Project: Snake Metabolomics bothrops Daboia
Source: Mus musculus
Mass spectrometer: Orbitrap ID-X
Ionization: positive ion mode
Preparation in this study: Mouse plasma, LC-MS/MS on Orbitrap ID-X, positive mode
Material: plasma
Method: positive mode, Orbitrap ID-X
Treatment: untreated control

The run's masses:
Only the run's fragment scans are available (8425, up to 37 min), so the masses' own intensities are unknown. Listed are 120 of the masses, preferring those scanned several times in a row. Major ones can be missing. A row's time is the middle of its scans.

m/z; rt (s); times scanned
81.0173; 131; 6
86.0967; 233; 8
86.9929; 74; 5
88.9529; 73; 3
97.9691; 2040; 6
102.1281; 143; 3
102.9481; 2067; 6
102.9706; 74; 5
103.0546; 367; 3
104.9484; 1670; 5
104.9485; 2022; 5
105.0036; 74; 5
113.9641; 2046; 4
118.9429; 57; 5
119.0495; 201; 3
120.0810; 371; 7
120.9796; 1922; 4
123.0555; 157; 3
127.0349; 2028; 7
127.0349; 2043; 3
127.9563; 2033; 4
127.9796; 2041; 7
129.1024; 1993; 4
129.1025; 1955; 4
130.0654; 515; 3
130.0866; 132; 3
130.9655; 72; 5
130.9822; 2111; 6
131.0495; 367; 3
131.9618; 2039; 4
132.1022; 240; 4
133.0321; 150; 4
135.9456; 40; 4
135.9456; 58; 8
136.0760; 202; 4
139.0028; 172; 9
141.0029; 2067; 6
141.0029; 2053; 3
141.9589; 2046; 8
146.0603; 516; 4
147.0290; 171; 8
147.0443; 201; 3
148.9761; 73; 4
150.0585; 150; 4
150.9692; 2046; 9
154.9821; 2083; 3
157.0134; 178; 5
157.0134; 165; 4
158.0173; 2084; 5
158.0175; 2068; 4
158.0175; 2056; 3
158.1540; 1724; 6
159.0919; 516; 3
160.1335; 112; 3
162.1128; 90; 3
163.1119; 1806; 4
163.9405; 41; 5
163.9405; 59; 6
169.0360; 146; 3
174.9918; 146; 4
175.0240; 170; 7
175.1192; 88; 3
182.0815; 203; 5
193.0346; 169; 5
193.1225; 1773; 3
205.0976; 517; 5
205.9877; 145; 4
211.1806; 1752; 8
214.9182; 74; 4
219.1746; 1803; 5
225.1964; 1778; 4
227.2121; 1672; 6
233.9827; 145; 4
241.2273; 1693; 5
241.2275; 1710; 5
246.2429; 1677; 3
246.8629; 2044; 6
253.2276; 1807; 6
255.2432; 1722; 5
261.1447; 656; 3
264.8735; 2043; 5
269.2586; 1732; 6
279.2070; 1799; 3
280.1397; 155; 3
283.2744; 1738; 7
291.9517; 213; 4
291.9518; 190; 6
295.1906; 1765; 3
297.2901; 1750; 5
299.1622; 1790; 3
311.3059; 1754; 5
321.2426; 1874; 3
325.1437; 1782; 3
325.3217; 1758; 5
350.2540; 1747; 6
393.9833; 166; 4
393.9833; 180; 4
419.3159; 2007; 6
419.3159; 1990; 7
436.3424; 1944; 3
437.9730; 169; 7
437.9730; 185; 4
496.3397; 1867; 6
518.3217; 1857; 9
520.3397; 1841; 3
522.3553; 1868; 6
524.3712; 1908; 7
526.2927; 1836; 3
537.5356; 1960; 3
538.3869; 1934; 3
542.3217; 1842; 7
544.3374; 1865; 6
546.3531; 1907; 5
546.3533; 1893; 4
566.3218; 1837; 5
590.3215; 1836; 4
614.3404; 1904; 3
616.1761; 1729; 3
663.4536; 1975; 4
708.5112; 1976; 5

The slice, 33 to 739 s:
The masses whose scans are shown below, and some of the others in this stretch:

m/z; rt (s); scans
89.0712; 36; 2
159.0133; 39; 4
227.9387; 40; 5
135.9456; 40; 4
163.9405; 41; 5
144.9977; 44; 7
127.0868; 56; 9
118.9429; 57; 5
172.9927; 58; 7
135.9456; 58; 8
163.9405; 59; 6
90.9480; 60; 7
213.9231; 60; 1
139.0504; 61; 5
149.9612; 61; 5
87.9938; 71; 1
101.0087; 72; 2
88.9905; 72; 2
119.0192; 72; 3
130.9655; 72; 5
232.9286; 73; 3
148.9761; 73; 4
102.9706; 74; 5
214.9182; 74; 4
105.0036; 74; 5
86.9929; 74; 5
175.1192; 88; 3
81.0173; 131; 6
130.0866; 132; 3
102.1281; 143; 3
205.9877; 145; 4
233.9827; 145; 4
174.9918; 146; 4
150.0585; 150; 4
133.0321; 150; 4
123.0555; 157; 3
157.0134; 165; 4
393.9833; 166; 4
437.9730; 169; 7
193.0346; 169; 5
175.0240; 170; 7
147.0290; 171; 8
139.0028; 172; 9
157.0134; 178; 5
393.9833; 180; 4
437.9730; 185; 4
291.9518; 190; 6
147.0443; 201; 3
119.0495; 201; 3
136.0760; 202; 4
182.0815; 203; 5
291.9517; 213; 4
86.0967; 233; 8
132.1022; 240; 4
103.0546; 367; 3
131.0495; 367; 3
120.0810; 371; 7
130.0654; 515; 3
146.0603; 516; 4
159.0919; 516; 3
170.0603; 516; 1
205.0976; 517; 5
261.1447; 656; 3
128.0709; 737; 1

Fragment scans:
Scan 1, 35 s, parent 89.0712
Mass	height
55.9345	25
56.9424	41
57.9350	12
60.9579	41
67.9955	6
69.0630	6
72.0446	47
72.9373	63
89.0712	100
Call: Reads as inorganic or metal-containing ion. Estimated probability 0.80.

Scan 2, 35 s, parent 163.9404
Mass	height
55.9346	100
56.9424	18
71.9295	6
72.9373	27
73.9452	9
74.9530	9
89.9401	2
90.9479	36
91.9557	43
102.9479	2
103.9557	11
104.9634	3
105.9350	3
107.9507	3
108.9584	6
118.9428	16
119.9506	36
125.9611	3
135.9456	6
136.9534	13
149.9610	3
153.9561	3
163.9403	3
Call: Reads as inorganic or metal-containing ion. Estimated probability 0.80.

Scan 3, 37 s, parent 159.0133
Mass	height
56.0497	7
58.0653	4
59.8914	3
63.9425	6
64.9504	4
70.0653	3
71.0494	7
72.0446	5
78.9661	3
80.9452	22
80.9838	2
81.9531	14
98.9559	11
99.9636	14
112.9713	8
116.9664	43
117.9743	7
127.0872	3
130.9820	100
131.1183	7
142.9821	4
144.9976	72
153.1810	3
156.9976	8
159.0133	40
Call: Reads as inorganic or metal-containing ion. Estimated probability 0.80.

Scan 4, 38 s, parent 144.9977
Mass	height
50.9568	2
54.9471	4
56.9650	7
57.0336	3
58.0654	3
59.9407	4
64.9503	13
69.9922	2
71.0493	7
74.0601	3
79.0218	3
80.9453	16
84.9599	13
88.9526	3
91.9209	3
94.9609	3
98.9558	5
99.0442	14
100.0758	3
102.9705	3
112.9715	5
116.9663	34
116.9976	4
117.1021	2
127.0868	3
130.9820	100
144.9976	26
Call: Reads as inorganic or metal-containing ion. Estimated probability 0.80.

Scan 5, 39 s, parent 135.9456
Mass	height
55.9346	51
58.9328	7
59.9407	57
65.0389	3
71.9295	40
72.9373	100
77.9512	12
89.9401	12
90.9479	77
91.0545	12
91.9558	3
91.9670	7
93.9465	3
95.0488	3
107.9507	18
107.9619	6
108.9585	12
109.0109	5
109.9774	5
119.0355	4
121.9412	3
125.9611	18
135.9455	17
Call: Reads as inorganic or metal-containing ion. Estimated probability 0.80.

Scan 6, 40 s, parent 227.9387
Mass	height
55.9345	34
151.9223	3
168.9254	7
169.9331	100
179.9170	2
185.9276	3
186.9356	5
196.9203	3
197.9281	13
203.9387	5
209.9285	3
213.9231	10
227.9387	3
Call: Reads as inorganic or metal-containing ion. Estimated probability 0.80.

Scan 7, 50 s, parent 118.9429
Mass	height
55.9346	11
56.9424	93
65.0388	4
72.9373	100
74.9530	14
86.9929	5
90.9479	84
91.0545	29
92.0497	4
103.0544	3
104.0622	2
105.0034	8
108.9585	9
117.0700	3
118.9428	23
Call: Reads as inorganic or metal-containing ion. Estimated probability 0.80.

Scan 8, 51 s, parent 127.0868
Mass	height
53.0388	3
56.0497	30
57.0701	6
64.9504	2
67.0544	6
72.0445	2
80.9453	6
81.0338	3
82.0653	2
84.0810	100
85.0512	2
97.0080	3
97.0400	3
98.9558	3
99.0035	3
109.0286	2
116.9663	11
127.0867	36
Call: C6H11N2O+; most likely C6H10N2O as [M+H]+. No structure assigned. Estimated probability 0.89.
Assigned peaks:
56.0497 C3H6N+ (C3H5NO lost)
57.0701 C4H9+ (C2H2N2O lost)
67.0544 C5H7+ (CH4N2O lost)
84.0810 C5H10N+ (HNCO lost)
127.0867 precursor
Structure candidates for C6H10N2O [M+H]+, most likely first:
C=CC1NC(=O)NC1C (in silico) 0.14
4-ethyl-5,6-dihydro-1H-pyrimidin-2-one, CCC1=NC(=O)NCC1 0.10
5-ethyl-3,4-dihydro-1H-pyrimidin-2-one, CCC1=CNC(=O)NC1 0.06
5-ethyl-4-methyl-1,3-oxazol-2-amine, CCc1oc(N)nc1C 0.04
4-ethyl-5-methyl-1,3-oxazol-2-amine, CCc1nc(N)oc1C 0.04
something else 0.62

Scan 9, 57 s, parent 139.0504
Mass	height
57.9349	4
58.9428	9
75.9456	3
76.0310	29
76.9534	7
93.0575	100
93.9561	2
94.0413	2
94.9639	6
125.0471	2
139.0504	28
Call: C6H7N2O2+; most likely C6H6N2O2 as [M+H]+. No structure assigned.

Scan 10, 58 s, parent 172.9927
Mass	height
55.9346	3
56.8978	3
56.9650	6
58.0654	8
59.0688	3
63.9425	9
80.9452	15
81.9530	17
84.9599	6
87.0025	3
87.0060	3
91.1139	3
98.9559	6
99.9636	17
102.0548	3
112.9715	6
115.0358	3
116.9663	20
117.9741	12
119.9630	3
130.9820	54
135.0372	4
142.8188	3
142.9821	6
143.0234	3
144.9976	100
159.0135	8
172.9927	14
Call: Reads as inorganic or metal-containing ion. Estimated probability 0.80.

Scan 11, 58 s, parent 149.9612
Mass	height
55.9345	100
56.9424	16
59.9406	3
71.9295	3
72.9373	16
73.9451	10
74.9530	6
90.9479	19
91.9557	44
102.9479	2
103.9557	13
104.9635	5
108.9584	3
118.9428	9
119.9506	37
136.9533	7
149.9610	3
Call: Reads as inorganic or metal-containing ion. Estimated probability 0.80.

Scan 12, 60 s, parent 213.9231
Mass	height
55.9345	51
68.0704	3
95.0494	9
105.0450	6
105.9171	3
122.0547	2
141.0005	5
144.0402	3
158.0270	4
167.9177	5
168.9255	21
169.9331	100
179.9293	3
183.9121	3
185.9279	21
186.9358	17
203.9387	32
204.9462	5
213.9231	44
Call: Reads as inorganic or metal-containing ion. Estimated probability 0.80.

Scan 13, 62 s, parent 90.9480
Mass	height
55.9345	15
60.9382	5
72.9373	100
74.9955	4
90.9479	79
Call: Reads as inorganic or metal-containing ion. A better scan would help confirm this. Estimated probability 0.78.

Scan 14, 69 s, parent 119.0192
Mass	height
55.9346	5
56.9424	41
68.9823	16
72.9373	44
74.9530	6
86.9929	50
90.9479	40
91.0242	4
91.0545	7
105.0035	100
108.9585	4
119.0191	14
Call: Reads as inorganic or metal-containing ion. Estimated probability 0.80.

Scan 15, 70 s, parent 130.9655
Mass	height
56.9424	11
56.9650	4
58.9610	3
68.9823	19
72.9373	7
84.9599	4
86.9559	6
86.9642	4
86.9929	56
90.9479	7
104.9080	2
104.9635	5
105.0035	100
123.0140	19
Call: Reads as inorganic or metal-containing ion. Estimated probability 0.80.

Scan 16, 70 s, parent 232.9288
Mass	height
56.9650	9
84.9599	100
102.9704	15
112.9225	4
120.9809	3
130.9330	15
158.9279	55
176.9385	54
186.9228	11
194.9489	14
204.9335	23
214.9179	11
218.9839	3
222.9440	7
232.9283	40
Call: Reads as inorganic or metal-containing ion. Estimated probability 0.80.

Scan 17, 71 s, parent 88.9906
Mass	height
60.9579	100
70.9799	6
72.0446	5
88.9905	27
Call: Reads as inorganic or metal-containing ion. Estimated probability 0.80.

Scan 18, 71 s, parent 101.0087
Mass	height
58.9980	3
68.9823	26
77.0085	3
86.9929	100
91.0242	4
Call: Reads as magnesium adduct ion (MgC2H5O3+). Estimated probability 0.97.

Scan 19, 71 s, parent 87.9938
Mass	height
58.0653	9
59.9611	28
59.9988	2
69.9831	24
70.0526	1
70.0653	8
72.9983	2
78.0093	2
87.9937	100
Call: Precursor loses H2O to 69.9831. No formula scored well. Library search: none.

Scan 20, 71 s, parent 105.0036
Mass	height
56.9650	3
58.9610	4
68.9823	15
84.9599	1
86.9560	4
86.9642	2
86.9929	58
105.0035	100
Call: Reads as magnesium adduct ion (MgCH5O4+). Estimated probability 0.92.

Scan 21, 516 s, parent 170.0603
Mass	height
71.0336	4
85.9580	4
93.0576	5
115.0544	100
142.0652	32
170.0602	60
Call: Composition C11H8NO+; not identified further. Estimated probability 1.00.
Assigned peaks:
115.0544 C9H7+ (C2HNO lost)
142.0652 C10H8N+ (CO lost)
170.0602 precursor

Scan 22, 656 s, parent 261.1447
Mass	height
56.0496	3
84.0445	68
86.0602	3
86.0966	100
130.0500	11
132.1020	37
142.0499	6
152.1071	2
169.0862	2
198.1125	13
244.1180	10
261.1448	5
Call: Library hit: gamma-Glutamylleucine; C11H20N2O5; [M+H]+; CC(C)CC(N=C(O)CCC(N)C(=O)O)C(=O)O. Regioisomers cannot be ruled out by MS2.
Assigned peaks:
56.0496 C3H6N+
84.0445 C4H6NO+ (C7H15NO4 lost)
86.0602 C4H8NO+ (C7H13NO4 lost)
86.0966 C5H12N+ (C6H9NO5 lost)
130.0500 C5H8NO3+ (C6H13NO2 lost)
132.1020 C6H14NO2+ (C5H7NO3 lost)
142.0499 C6H8NO3+ (C5H13NO2 lost)
152.1071 C9H14NO+ (C2H7NO4 lost)
169.0862 C9H13O3+ (C2H8N2O2 lost)
198.1125 C10H16NO3+ (CH5NO2 lost)
244.1180 C11H18NO5+ (NH3 lost)
261.1448 precursor

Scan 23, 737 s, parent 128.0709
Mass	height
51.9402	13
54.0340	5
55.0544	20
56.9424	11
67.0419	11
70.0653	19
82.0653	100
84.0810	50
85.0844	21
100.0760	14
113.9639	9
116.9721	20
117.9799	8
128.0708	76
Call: Composition C6H10NO2+; not identified further. Estimated probability 1.00.
Assigned peaks:
54.0340 C3H4N+ (C3H6O2 lost)
55.0544 C4H7+ (C2H3NO2 lost)
70.0653 C4H8N+ (C2H2O2 lost)
82.0653 C5H8N+ (CH2O2 lost)
84.0810 C5H10N+ (CO2 lost)
100.0760 C5H10NO+ (CO lost)
128.0708 precursor
Structure candidates for C6H9NO2 [M+H]+, most likely first:
2,3,4,5-tetrahydropyridine-2-carboxylic acid, O=C(O)C1CCCC=N1 0.14
something else 0.86

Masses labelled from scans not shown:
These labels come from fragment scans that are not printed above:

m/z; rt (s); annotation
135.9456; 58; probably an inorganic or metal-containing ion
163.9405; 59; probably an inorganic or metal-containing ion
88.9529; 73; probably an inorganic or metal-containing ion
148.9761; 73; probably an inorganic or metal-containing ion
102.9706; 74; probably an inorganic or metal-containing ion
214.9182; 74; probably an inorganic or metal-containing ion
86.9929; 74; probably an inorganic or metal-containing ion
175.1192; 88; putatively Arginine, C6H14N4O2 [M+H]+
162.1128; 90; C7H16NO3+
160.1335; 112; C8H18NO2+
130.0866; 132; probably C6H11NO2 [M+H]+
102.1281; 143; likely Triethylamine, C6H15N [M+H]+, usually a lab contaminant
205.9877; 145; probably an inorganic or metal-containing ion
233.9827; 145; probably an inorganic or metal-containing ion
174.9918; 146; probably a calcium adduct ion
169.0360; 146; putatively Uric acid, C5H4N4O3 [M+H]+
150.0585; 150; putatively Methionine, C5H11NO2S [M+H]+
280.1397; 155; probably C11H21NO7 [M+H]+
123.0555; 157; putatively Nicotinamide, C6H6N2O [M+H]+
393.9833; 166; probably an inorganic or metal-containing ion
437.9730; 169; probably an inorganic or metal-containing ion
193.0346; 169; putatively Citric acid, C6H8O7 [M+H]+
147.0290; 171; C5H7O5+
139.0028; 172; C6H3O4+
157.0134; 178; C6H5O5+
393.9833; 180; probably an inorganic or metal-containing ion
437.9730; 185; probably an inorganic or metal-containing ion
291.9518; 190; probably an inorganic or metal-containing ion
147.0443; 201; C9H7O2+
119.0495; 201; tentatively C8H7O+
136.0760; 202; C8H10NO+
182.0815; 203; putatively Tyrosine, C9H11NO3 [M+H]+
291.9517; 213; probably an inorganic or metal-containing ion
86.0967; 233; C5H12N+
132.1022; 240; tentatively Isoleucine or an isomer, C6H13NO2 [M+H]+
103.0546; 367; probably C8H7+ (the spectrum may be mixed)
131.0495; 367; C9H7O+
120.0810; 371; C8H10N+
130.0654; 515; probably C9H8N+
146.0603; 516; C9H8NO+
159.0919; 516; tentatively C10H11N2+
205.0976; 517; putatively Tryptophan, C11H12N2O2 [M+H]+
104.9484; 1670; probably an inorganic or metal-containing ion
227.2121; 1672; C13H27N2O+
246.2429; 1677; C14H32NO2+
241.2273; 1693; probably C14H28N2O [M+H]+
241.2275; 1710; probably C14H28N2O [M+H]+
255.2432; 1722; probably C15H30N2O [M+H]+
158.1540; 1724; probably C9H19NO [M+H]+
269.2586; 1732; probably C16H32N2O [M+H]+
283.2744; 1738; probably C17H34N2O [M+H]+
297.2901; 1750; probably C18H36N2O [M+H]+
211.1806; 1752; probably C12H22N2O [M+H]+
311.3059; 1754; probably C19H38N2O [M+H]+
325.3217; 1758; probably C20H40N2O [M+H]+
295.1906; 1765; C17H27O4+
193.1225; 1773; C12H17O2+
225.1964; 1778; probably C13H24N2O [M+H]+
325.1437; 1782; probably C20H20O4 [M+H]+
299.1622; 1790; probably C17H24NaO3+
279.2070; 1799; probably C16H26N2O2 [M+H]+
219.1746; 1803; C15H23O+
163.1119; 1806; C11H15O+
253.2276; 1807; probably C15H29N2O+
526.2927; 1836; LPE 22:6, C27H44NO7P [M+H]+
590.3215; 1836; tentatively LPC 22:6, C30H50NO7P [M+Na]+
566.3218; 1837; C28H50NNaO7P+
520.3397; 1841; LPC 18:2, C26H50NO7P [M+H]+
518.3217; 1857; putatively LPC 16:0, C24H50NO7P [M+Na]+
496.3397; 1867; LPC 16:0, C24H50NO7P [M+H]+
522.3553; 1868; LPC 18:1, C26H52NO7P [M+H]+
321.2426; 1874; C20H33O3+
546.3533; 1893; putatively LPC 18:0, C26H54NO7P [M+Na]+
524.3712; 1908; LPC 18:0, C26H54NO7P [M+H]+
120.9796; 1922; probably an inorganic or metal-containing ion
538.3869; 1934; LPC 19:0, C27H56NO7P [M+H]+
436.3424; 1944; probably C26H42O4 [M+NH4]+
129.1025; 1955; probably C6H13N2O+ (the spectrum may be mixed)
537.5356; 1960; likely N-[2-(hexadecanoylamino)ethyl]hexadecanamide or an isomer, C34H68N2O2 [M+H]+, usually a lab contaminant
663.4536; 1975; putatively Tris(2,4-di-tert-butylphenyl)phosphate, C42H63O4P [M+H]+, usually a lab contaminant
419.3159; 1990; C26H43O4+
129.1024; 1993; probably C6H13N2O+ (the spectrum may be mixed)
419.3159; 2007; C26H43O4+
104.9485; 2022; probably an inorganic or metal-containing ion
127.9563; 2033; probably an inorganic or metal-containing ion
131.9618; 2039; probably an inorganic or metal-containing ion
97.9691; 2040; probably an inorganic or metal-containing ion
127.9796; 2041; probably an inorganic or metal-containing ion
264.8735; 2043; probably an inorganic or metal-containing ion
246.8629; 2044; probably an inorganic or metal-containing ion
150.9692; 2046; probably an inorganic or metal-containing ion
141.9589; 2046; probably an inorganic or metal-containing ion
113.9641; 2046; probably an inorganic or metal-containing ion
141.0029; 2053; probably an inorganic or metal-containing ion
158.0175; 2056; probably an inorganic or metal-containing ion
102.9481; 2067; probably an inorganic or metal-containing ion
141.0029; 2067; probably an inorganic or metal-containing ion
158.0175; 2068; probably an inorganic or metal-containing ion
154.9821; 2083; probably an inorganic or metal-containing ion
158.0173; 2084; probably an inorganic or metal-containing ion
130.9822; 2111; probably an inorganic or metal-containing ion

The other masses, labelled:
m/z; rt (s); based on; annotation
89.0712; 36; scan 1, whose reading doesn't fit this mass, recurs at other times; unlabelled (perhaps background, or a peak's tail)
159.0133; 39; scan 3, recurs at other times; probably an inorganic or metal-containing ion (perhaps background, or a peak's tail)
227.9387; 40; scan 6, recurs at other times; probably an inorganic or metal-containing ion (perhaps background, or a peak's tail)
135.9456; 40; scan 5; probably an inorganic or metal-containing ion
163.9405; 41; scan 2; probably an inorganic or metal-containing ion
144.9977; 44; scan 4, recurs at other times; probably an inorganic or metal-containing ion (perhaps background, or a peak's tail)
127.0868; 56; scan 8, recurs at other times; probably C6H10N2O [M+H]+ (perhaps background, or a peak's tail)
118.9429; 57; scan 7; probably an inorganic or metal-containing ion
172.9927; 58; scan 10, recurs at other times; probably an inorganic or metal-containing ion (perhaps background, or a peak's tail)
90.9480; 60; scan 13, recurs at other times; probably an inorganic or metal-containing ion (perhaps background, or a peak's tail)
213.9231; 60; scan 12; probably an inorganic or metal-containing ion
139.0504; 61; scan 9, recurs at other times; probably C6H6N2O2 [M+H]+ (perhaps background, or a peak's tail)
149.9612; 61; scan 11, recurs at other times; probably an inorganic or metal-containing ion (perhaps background, or a peak's tail)
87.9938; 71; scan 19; unlabelled
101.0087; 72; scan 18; probably a magnesium adduct ion
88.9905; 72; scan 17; probably an inorganic or metal-containing ion
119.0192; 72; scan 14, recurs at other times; probably an inorganic or metal-containing ion (perhaps background, or a peak's tail)
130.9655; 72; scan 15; probably an inorganic or metal-containing ion
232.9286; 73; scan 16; probably an inorganic or metal-containing ion
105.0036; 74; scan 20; probably a magnesium adduct ion
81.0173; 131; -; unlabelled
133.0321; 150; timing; probably [M+H-NH3]+ of the molecule that gives 150.0585 (putatively Methionine)
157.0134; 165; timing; probably [M+H-2H2O]+ of the molecule that gives 193.0346 (putatively Citric acid)
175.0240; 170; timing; probably [M+H-H2O]+ of the molecule that gives 193.0346 (putatively Citric acid)
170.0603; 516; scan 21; C11H8NO+
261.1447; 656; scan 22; putatively gamma-Glutamylleucine or an isomer, C11H20N2O5 [M+H]+
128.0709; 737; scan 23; C6H10NO2+
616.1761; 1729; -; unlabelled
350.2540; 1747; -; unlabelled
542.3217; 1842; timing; probably [M+Na]+ of the molecule that gives 520.3397 (LPC 18:2)
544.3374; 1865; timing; probably [M+Na]+ of the molecule that gives 522.3553 (LPC 18:1)
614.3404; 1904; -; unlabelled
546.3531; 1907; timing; probably [M+Na]+ of the molecule that gives 524.3712 (LPC 18:0)
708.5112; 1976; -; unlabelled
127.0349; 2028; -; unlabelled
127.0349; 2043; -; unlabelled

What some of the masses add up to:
- At 150 s, 2 masses probably come from one molecule, putatively Methionine (C5H11NO2S): 150.0585 [M+H]+ and 133.0321 [M+H-NH3]+.
- At 169 s, 3 masses probably come from one molecule, putatively Citric acid (C6H8O7): 193.0346 [M+H]+, 175.0240 [M+H-H2O]+ and 157.0134 [M+H-2H2O]+.
- At 1841 s, 2 masses probably come from one molecule, LPC 18:2 (C26H50NO7P): 520.3397 [M+H]+ and 542.3217 [M+Na]+.
- At 1868 s, 2 masses probably come from one molecule, LPC 18:1 (C26H52NO7P): 522.3553 [M+H]+ and 544.3374 [M+Na]+.
- At 1908 s, 2 masses probably come from one molecule, LPC 18:0 (C26H54NO7P): 524.3712 [M+H]+ and 546.3531 [M+Na]+.